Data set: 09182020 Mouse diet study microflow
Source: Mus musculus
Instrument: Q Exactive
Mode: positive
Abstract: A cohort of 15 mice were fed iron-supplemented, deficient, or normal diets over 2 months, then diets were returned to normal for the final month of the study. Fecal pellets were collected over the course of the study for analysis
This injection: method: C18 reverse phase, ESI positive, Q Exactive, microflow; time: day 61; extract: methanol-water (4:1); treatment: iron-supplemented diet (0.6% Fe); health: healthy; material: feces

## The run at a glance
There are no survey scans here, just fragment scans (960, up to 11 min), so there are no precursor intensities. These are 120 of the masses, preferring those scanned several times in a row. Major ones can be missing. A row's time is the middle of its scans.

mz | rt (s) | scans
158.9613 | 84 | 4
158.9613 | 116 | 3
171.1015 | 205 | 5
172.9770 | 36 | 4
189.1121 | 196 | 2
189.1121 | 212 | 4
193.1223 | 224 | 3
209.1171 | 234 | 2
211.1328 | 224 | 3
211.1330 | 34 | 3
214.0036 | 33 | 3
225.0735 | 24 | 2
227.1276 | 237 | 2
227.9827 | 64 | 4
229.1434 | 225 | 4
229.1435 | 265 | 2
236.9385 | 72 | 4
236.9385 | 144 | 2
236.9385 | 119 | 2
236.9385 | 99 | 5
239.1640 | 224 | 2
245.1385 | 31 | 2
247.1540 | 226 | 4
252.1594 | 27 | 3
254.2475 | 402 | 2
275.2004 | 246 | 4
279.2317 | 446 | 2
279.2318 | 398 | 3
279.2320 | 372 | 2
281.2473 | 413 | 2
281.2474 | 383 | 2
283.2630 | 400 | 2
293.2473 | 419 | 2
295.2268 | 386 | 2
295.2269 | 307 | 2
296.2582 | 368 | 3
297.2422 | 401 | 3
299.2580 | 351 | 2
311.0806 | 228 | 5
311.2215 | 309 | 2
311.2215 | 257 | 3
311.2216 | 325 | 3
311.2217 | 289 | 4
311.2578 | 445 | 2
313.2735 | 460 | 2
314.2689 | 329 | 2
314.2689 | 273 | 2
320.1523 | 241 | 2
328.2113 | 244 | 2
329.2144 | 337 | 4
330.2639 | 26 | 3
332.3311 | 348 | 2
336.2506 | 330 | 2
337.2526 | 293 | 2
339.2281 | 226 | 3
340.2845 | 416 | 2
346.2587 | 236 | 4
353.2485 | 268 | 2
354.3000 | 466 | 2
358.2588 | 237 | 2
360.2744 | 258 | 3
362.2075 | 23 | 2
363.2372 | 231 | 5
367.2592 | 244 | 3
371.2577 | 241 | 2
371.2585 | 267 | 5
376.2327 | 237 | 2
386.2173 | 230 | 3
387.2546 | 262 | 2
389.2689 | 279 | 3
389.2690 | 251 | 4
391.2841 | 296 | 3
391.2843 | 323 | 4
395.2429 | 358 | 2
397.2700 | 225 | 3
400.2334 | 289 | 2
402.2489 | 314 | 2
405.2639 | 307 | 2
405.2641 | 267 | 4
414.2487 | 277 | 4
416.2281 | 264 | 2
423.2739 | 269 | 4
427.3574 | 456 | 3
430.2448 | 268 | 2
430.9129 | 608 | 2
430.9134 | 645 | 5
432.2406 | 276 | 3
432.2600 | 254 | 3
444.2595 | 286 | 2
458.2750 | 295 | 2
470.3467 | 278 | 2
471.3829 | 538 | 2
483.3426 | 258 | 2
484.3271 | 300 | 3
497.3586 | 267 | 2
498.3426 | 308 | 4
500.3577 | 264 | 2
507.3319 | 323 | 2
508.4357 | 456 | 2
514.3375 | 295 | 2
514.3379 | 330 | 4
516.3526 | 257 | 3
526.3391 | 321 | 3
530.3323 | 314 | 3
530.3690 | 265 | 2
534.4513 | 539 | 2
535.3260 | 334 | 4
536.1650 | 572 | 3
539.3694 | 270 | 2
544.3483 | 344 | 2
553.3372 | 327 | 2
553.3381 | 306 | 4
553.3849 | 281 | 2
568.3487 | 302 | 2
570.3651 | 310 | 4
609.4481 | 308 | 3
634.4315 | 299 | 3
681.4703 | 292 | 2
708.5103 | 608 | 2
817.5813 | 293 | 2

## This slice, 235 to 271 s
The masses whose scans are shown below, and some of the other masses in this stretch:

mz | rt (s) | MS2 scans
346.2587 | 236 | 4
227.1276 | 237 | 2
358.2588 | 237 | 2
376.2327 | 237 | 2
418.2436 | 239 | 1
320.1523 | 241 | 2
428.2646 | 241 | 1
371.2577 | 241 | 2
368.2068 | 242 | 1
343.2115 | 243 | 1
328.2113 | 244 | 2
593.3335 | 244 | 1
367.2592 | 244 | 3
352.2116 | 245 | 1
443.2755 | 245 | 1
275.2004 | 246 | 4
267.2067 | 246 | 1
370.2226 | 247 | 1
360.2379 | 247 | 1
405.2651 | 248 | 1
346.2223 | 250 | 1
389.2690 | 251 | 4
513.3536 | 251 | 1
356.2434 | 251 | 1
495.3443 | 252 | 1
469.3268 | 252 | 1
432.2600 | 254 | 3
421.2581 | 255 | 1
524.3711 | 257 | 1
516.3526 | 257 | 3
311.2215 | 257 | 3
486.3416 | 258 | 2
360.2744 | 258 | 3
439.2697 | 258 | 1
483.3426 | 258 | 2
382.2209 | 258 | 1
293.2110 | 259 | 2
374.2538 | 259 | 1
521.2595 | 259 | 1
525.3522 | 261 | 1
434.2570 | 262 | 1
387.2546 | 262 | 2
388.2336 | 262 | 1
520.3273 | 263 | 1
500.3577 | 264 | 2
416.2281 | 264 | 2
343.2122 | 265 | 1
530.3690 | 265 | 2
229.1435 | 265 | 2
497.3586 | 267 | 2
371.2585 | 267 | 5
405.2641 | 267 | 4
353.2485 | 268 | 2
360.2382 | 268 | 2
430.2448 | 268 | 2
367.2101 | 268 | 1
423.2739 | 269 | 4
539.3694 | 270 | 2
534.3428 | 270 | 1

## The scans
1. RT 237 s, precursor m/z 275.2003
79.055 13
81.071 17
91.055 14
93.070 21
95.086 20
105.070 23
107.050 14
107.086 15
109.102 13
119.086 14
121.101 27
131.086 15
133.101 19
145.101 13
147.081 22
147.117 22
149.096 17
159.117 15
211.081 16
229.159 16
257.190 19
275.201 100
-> Composition C18H27O2+; not identified further. Confidence 0.99.
Assigned peaks: 275.201 C18H27O2+ precursor; 257.190 C18H25O+; 229.159 C16H21O+; 159.117 C12H15+; 149.096 C10H13O+; 147.117 C11H15+; 147.081 C10H11O+; 145.101 C11H13+; 131.086 C10H11+; 119.086 C9H11+; 109.102 C8H13+; 107.086 C8H11+; 107.050 C7H7O+; 105.070 C8H9+; 95.086 C7H11+; 93.070 C7H9+; 91.055 C7H7+; 81.071 C6H9+; 79.055 C6H7+

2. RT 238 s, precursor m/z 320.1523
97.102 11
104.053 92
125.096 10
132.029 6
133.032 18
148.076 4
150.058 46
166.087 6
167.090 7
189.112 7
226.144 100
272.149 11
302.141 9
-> Likely formula C14H25NO5S ([M+H]+, ion C14H26NO5S+). Confidence 1.00. Likely class: Carboxylic acids and derivatives.
Possible structures for C14H25NO5S [M+H]+ (probability): CSCCC(NC(=O)CCCCCCCC(=O)O)C(=O)O (in silico), p=22%; something else, p=78%
Assigned peaks: 272.149 C13H22NO5+; 226.144 C12H20NO3+; 167.090 C10H15S+; 166.087 C9H12NO2+; 150.058 C5H12NO2S+; 148.076 C9H10NO+; 133.032 C5H9O2S+; 132.029 C4H6NO4+; 125.096 C8H13O+; 104.053 C4H10NS+; 97.102 C7H13+

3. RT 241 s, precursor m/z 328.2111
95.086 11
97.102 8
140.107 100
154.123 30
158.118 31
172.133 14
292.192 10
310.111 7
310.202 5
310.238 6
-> Composition C17H30NO5+; not identified further. Confidence 0.99.
Assigned peaks: 310.202 C17H28NO4+; 292.192 C17H26NO3+; 172.133 C9H18NO2+; 158.118 C8H16NO2+; 154.123 C9H16NO+; 140.107 C8H14NO+; 97.102 C7H13+; 95.086 C7H11+

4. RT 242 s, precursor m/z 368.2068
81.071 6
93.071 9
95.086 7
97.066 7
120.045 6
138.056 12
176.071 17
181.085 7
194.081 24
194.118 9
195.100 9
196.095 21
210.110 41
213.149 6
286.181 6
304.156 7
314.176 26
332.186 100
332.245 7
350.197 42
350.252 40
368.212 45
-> Likely formula C19H29NO6 ([M+H]+, ion C19H30NO6+). Confidence 0.92.
Assigned peaks: 368.212 C19H30NO6+ precursor; 350.197 C19H28NO5+; 332.186 C19H26NO4+; 314.176 C19H24NO3+; 304.156 C17H22NO4+; 286.181 C18H24NO2+; 213.149 C12H21O3+; 194.118 C11H16NO2+; 194.081 C10H12NO3+; 176.071 C10H10NO2+; 138.056 C7H8NO2+; 120.045 C7H6NO+; 97.066 C6H9O+; 95.086 C7H11+; 93.071 C7H9+; 81.071 C6H9+

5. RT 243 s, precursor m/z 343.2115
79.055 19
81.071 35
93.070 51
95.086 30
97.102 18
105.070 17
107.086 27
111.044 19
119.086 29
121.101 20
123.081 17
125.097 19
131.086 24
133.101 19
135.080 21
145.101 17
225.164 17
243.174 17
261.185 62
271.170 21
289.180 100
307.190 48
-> Likely formula C18H30O6 ([M+H]+, ion C18H31O6+). Confidence 0.95.
Assigned peaks: 307.190 C18H27O4+; 289.180 C18H25O3+; 271.170 C18H23O2+; 261.185 C17H25O2+; 243.174 C17H23O+; 225.164 C17H21+; 145.101 C11H13+; 135.080 C9H11O+; 131.086 C10H11+; 125.097 C8H13O+; 123.081 C8H11O+; 119.086 C9H11+; 111.044 C6H7O2+; 107.086 C8H11+; 105.070 C8H9+; 97.102 C7H13+; 95.086 C7H11+; 93.070 C7H9+; 81.071 C6H9+; 79.055 C6H7+

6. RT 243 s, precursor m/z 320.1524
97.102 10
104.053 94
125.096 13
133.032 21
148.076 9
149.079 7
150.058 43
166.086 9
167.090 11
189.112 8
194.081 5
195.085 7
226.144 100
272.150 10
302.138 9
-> Likely formula C14H25NO5S ([M+H]+, ion C14H26NO5S+). Confidence 1.00. Likely class: Carboxylic acids and derivatives.
Possible structures for C14H25NO5S [M+H]+ (probability): CSCCC(NC(=O)CCCCCCCC(=O)O)C(=O)O (in silico), p=22%; something else, p=78%
Assigned peaks: 272.150 C13H22NO5+; 226.144 C12H20NO3+; 195.085 C11H15OS+; 189.112 C9H17O4+; 167.090 C10H15S+; 166.086 C9H12NO2+; 150.058 C5H12NO2S+; 148.076 C9H10NO+; 133.032 C5H9O2S+; 125.096 C8H13O+; 104.053 C4H10NS+; 97.102 C7H13+

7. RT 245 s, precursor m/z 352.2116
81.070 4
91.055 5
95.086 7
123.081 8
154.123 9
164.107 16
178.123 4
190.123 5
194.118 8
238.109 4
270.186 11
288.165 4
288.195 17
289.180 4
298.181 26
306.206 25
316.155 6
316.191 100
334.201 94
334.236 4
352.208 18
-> Composition C19H30NO5+; not identified further. Confidence 0.99.
Assigned peaks: 334.201 C19H28NO4+; 316.191 C19H26NO3+; 306.206 C18H28NO3+; 298.181 C19H24NO2+; 289.180 C18H25O3+; 270.186 C18H24NO+; 238.109 C12H16NO4+; 194.118 C11H16NO2+; 190.123 C12H16NO+; 178.123 C11H16NO+; 164.107 C10H14NO+; 154.123 C9H16NO+; 123.081 C8H11O+; 95.086 C7H11+; 91.055 C7H7+; 81.070 C6H9+

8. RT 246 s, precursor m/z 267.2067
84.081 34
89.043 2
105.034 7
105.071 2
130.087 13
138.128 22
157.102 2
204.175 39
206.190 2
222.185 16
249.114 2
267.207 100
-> [M+H]+ of C15H26N2O2; best candidate, uncertain: 2-amino-6-(2-pentylpyrrol-1-yl)hexanoic acid, CCCCCc1cccn1CCCCC(N)C(=O)O. Confidence 0.63. Likely class: Carboxylic acids and derivatives.
Possible structures for C15H26N2O2 [M+H]+ (probability): 2-amino-6-(2-pentylpyrrol-1-yl)hexanoic acid, CCCCCc1cccn1CCCCC(N)C(=O)O, p=63%; CCCC=CCC=CC=NCCCCC(N)C(=O)O (in silico), p=3%; something else, p=34%
Assigned peaks: 267.207 C15H27N2O2+ precursor; 222.185 C14H24NO+; 206.190 C14H24N+; 204.175 C14H22N+; 157.102 C12H13+; 138.128 C9H16N+; 130.087 C6H12NO2+; 105.071 C8H9+; 105.034 C7H5O+; 84.081 C5H10N+

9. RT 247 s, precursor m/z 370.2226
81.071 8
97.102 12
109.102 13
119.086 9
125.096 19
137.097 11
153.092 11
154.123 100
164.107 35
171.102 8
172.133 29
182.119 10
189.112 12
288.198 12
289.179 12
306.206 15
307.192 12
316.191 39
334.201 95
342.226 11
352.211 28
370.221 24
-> Composition C19H32NO6+; not identified further. Confidence 0.97.
Assigned peaks: 370.221 C19H32NO6+ precursor; 334.201 C19H28NO4+; 316.191 C19H26NO3+; 307.192 C18H27O4+; 189.112 C9H17O4+; 182.119 C10H16NO2+; 172.133 C9H18NO2+; 171.102 C9H15O3+; 164.107 C10H14NO+; 154.123 C9H16NO+; 153.092 C9H13O2+; 137.097 C9H13O+; 125.096 C8H13O+; 119.086 C9H11+; 109.102 C8H13+; 97.102 C7H13+; 81.071 C6H9+

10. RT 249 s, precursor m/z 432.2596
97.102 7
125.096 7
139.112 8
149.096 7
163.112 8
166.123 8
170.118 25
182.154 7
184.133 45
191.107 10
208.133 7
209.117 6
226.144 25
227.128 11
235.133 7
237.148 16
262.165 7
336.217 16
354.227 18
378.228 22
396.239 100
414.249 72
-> Best formula C21H37NO8 as [M+H]+; not identified further.
Assigned peaks: 414.249 C21H36NO7+; 396.239 C21H34NO6+; 378.228 C21H32NO5+; 336.217 C19H30NO4+; 262.165 C12H24NO5+; 237.148 C14H21O3+; 235.133 C14H19O3+; 227.128 C12H19O4+; 226.144 C12H20NO3+; 209.117 C12H17O3+; 208.133 C12H18NO2+; 191.107 C12H15O2+; 184.133 C10H18NO2+; 182.154 C11H20NO+; 170.118 C9H16NO2+; 166.123 C10H16NO+; 163.112 C11H15O+; 149.096 C10H13O+; 139.112 C9H15O+; 125.096 C8H13O+; 97.102 C7H13+

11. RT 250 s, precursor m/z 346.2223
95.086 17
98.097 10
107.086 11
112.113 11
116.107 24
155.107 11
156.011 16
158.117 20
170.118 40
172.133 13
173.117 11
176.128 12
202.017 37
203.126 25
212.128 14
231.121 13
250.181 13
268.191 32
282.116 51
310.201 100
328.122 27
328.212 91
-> Composition C17H32NO6+; not identified further. Confidence 0.96.
Assigned peaks: 328.212 C17H30NO5+; 310.201 C17H28NO4+; 268.191 C15H26NO3+; 250.181 C15H24NO2+; 212.128 C11H18NO3+; 176.128 C8H18NO3+; 173.117 C9H17O3+; 172.133 C9H18NO2+; 170.118 C9H16NO2+; 158.117 C8H16NO2+; 155.107 C9H15O2+; 116.107 C6H14NO+; 112.113 C7H14N+; 107.086 C8H11+; 98.097 C6H12N+; 95.086 C7H11+

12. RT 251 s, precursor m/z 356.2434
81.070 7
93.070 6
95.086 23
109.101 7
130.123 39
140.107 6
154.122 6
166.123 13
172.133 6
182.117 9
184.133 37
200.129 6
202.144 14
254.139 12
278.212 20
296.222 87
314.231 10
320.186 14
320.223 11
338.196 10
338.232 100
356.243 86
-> Composition C19H34NO5+; not identified further. Confidence 0.99.
Assigned peaks: 356.243 C19H34NO5+ precursor; 320.223 C19H30NO3+; 296.222 C17H30NO3+; 278.212 C17H28NO2+; 254.139 C13H20NO4+; 202.144 C10H20NO3+; 200.129 C10H18NO3+; 184.133 C10H18NO2+; 172.133 C9H18NO2+; 166.123 C10H16NO+; 154.122 C9H16NO+; 140.107 C8H14NO+; 130.123 C7H16NO+; 109.101 C8H13+; 95.086 C7H11+; 93.070 C7H9+; 81.070 C6H9+

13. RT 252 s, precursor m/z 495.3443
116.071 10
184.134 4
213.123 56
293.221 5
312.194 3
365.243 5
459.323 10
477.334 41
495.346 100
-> Neutral losses: H2O to 477.334. Low-mass fragments fit 116.071 C5H10NO2+. Candidate ion formulas, none certain: C27H47N2O6+, score 0.18. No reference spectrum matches.

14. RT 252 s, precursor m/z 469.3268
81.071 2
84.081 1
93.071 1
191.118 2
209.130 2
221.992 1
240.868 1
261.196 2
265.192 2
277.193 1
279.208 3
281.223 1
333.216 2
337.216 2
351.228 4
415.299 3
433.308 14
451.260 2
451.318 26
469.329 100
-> Tentative composition C25H45N2O6+. Confidence 0.73.
Assigned peaks: 469.329 C25H45N2O6+ precursor; 451.318 C25H43N2O5+; 433.308 C25H41N2O4+; 351.228 C19H31N2O4+; 281.223 C16H29N2O2+; 279.208 C16H27N2O2+; 265.192 C15H25N2O2+; 261.196 C16H25N2O+; 191.118 C11H15N2O+; 93.071 C7H9+; 84.081 C5H10N+; 81.071 C6H9+

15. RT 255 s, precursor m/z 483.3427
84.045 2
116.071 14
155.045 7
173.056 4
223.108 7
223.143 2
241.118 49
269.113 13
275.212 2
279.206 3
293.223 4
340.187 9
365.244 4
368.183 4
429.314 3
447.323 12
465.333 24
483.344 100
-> Composition C26H47N2O6+; not identified further. Confidence 0.94.
Possible structures for C26H46N2O6 [M+H]+ (probability): COC(C(=O)NC1CCCCN(CCC2CCCCC2)C1=O)C(O)C(O)C(O)C=CC(C)(C)C (in silico), p=11%; something else, p=89%
Assigned peaks: 483.344 C26H47N2O6+ precursor; 465.333 C26H45N2O5+; 447.323 C26H43N2O4+; 365.244 C20H33N2O4+; 293.223 C17H29N2O2+; 275.212 C17H27N2O+; 269.113 C12H17N2O5+; 241.118 C11H17N2O4+; 223.108 C11H15N2O3+; 173.056 C6H9N2O4+; 155.045 C6H7N2O3+; 116.071 C5H10NO2+; 84.045 C4H6NO+

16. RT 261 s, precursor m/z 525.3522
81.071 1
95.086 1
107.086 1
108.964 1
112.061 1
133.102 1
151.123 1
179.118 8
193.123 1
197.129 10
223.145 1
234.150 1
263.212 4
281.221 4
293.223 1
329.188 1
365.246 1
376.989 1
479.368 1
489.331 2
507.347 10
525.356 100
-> Low-mass fragments fit 151.123 C9H15N2+, 95.086 C7H11+. No formula scored well. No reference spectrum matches.

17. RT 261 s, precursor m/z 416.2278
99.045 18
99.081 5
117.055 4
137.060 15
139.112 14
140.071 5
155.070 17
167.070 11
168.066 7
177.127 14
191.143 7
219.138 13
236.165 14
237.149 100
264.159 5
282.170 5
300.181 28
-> Tentative composition C20H34NO8+. Confidence 0.69.
Assigned peaks: 300.181 C15H26NO5+; 282.170 C15H24NO4+; 264.159 C15H22NO3+; 237.149 C14H21O3+; 236.165 C14H22NO2+; 219.138 C14H19O2+; 191.143 C13H19O+; 177.127 C12H17O+; 168.066 C8H10NO3+; 167.070 C9H11O3+; 155.070 C8H11O3+; 140.071 C7H10NO2+; 139.112 C9H15O+; 137.060 C8H9O2+; 117.055 C5H9O3+; 99.081 C6H11O+; 99.045 C5H7O2+

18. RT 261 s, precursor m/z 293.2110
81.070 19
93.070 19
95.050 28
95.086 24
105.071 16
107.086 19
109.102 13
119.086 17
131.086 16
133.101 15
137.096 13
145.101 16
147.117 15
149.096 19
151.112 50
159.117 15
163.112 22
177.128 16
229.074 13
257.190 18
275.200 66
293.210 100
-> Neutral losses: H2O to 275.200, 2 H2O to 257.190. Candidate ion formulas, none certain: C18H29O3+, score 0.97. Assuming C18H29O3+: assigned ions: 275.200 C18H27O2+, 257.190 C18H25O+, 177.128 C12H17O+, 163.112 C11H15O+, 159.117 C12H15+, 151.112 C10H15O+, 149.096 C10H13O+, 147.117 C11H15+, 145.101 C11H13+, 137.096 C9H13O+, 131.086 C10H11+, 119.086 C9H11+, 109.102 C8H13+, 107.086 C8H11+, 105.071 C8H9+, 95.086 C7H11+, 95.050 C6H7O+, 93.070 C7H9+, 81.070 C6H9+. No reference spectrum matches.

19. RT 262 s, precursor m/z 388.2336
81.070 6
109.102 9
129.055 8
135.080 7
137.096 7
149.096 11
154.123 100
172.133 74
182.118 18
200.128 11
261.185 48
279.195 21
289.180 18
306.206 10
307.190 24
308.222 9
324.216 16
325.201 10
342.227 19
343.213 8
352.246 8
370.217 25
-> Likely formula C19H33NO7 ([M+H]+, ion C19H34NO7+). Confidence 0.78.
Assigned peaks: 343.213 C18H31O6+; 325.201 C18H29O5+; 308.222 C18H30NO3+; 307.190 C18H27O4+; 289.180 C18H25O3+; 279.195 C17H27O3+; 261.185 C17H25O2+; 200.128 C10H18NO3+; 182.118 C10H16NO2+; 172.133 C9H18NO2+; 154.123 C9H16NO+; 149.096 C10H13O+; 137.096 C9H13O+; 135.080 C9H11O+; 129.055 C6H9O3+; 109.102 C8H13+; 81.070 C6H9+

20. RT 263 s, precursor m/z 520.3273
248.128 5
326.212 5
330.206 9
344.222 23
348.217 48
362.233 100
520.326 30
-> Level 4: C29H45NO7 | [M+H]+.
Assigned peaks: 520.326 C29H46NO7+ precursor; 362.233 C21H32NO4+; 348.217 C20H30NO4+; 344.222 C21H30NO3+; 326.212 C21H28NO2+; 248.128 C14H18NO3+

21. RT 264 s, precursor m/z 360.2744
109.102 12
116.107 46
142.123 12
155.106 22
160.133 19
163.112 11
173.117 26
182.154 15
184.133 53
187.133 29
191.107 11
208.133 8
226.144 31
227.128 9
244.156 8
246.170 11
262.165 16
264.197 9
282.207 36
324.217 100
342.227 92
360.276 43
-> Likely formula C19H37NO5 ([M+H]+, ion C19H38NO5+). A better scan would help confirm this. Confidence 0.82.
Assigned peaks: 360.276 C19H38NO5+ precursor; 282.207 C16H28NO3+; 264.197 C16H26NO2+; 262.165 C12H24NO5+; 246.170 C12H24NO4+; 244.156 C12H22NO4+; 191.107 C12H15O2+; 187.133 C10H19O3+; 184.133 C10H18NO2+; 182.154 C11H20NO+; 173.117 C9H17O3+; 163.112 C11H15O+; 160.133 C8H18NO2+; 155.106 C9H15O2+; 142.123 C8H16NO+; 116.107 C6H14NO+; 109.102 C8H13+

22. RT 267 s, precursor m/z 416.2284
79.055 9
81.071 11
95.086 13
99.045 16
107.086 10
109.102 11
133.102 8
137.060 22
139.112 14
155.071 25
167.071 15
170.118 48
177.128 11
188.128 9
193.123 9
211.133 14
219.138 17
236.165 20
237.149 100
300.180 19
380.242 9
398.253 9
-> Tentative composition C20H34NO8+. Confidence 0.69.
Assigned peaks: 237.149 C14H21O3+; 236.165 C14H22NO2+; 219.138 C14H19O2+; 211.133 C12H19O3+; 193.123 C12H17O2+; 188.128 C9H18NO3+; 177.128 C12H17O+; 170.118 C9H16NO2+; 167.071 C9H11O3+; 155.071 C8H11O3+; 139.112 C9H15O+; 137.060 C8H9O2+; 109.102 C8H13+; 107.086 C8H11+; 99.045 C5H7O2+; 95.086 C7H11+; 81.071 C6H9+; 79.055 C6H7+

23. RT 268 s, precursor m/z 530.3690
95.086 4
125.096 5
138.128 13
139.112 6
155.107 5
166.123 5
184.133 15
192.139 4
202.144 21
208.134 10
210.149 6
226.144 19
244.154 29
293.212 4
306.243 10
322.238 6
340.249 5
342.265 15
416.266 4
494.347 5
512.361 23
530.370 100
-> Tentative composition C28H52NO8+. Confidence 0.69.
Assigned peaks: 530.370 C28H52NO8+ precursor; 512.361 C28H50NO7+; 416.266 C21H38NO7+; 342.265 C19H36NO4+; 340.249 C19H34NO4+; 322.238 C19H32NO3+; 306.243 C19H32NO2+; 293.212 C18H29O3+; 244.154 C12H22NO4+; 226.144 C12H20NO3+; 210.149 C12H20NO2+; 208.134 C12H18NO2+; 202.144 C10H20NO3+; 192.139 C12H18NO+; 184.133 C10H18NO2+; 166.123 C10H16NO+; 155.107 C9H15O2+; 139.112 C9H15O+; 138.128 C9H16N+; 125.096 C8H13O+; 95.086 C7H11+

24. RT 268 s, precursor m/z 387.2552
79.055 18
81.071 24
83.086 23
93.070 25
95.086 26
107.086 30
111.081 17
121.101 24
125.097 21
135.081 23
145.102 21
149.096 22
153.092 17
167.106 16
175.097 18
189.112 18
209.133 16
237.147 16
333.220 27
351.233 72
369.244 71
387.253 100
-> Low-mass fragments fit 153.092 C9H13O2+, 149.096 C10H13O+, 145.102 C11H13+, 135.081 C9H11O+, 125.097 C8H13O+, 111.081 C7H11O+, 107.086 C8H11+, 95.086 C7H11+, 93.070 C7H9+, 83.086 C6H11+, 79.055 C6H7+. No formula scored well. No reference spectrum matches.

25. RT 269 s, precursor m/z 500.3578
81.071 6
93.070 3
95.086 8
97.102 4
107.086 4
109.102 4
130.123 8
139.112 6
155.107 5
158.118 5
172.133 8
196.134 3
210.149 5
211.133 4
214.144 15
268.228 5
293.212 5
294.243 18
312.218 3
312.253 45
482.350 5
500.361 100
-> Tentative composition C27H50NO7+. Confidence 0.54.
Assigned peaks: 500.361 C27H50NO7+ precursor; 482.350 C27H48NO6+; 312.218 C17H30NO4+; 294.243 C18H32NO2+; 293.212 C18H29O3+; 268.228 C16H30NO2+; 214.144 C11H20NO3+; 211.133 C12H19O3+; 210.149 C12H20NO2+; 196.134 C11H18NO2+; 172.133 C9H18NO2+; 158.118 C8H16NO2+; 155.107 C9H15O2+; 139.112 C9H15O+; 130.123 C7H16NO+; 109.102 C8H13+; 107.086 C8H11+; 97.102 C7H13+; 95.086 C7H11+; 93.070 C7H9+; 81.071 C6H9+

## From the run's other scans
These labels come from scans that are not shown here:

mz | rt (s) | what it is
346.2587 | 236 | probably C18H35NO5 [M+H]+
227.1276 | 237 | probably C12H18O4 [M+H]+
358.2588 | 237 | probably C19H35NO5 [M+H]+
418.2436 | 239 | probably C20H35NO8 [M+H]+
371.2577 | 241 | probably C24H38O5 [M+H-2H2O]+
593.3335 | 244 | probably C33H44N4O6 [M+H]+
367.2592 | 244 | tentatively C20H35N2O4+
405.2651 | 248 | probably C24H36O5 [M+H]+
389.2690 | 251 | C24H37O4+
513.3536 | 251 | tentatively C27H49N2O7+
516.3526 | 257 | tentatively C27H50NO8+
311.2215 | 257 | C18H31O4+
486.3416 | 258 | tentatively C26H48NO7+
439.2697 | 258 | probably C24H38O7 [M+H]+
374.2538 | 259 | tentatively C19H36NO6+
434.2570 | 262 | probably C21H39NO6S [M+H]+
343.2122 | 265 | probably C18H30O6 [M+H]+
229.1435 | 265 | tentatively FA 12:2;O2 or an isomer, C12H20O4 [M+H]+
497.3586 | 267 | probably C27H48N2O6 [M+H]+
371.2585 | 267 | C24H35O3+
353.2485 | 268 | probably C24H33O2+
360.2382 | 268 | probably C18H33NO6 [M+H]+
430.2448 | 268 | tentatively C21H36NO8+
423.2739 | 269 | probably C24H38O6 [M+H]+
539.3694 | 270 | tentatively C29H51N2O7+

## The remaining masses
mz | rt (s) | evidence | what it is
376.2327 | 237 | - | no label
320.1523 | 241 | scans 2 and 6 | probably C14H25NO5S [M+H]+
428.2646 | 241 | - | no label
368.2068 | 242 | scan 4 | probably C19H29NO6 [M+H]+
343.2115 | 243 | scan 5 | probably C18H30O6 [M+H]+
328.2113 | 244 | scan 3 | C17H30NO5+
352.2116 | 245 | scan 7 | C19H30NO5+
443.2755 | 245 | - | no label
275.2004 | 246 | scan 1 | C18H27O2+
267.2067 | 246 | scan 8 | tentatively 2-amino-6-(2-pentylpyrrol-1-yl)hexanoic acid, C15H26N2O2 [M+H]+
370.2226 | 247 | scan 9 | C19H32NO6+
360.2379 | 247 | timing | probably [M+NH4]+ of the molecule that gives 343.2115 (C18H30O6)
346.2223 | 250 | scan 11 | C17H32NO6+
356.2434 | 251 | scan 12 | C19H34NO5+
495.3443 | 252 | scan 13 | no label
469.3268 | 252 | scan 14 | tentatively C25H45N2O6+
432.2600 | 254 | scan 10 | probably C21H37NO8 [M+H]+
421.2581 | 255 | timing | probably [M+H-H2O]+ of the molecule that gives 439.2697 (C24H38O7)
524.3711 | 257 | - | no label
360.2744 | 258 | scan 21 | probably C19H37NO5 [M+H]+
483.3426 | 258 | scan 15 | C26H47N2O6+
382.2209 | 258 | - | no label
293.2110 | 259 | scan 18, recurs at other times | no label (perhaps background, or a peak's tail)
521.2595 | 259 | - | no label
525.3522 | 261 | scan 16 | no label
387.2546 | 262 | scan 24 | no label
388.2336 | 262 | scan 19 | probably C19H33NO7 [M+H]+
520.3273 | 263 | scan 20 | probably C29H45NO7 [M+H]+
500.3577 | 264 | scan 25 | tentatively C27H50NO7+
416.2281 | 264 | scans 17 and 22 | tentatively C20H34NO8+
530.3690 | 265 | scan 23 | tentatively C28H52NO8+
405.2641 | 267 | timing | probably [M+H-H2O]+ of the molecule that gives 423.2739 (C24H38O6)
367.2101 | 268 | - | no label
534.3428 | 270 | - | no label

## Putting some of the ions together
- At 243 s, 2 masses probably come from one molecule, C18H30O6: 343.2115 [M+H]+ and 360.2379 [M+NH4]+.
- At 258 s, 2 masses probably come from one molecule, C24H38O7: 439.2697 [M+H]+ and 421.2581 [M+H-H2O]+.
- At 269 s, 2 masses probably come from one molecule, C24H38O6: 423.2739 [M+H]+ and 405.2641 [M+H-H2O]+.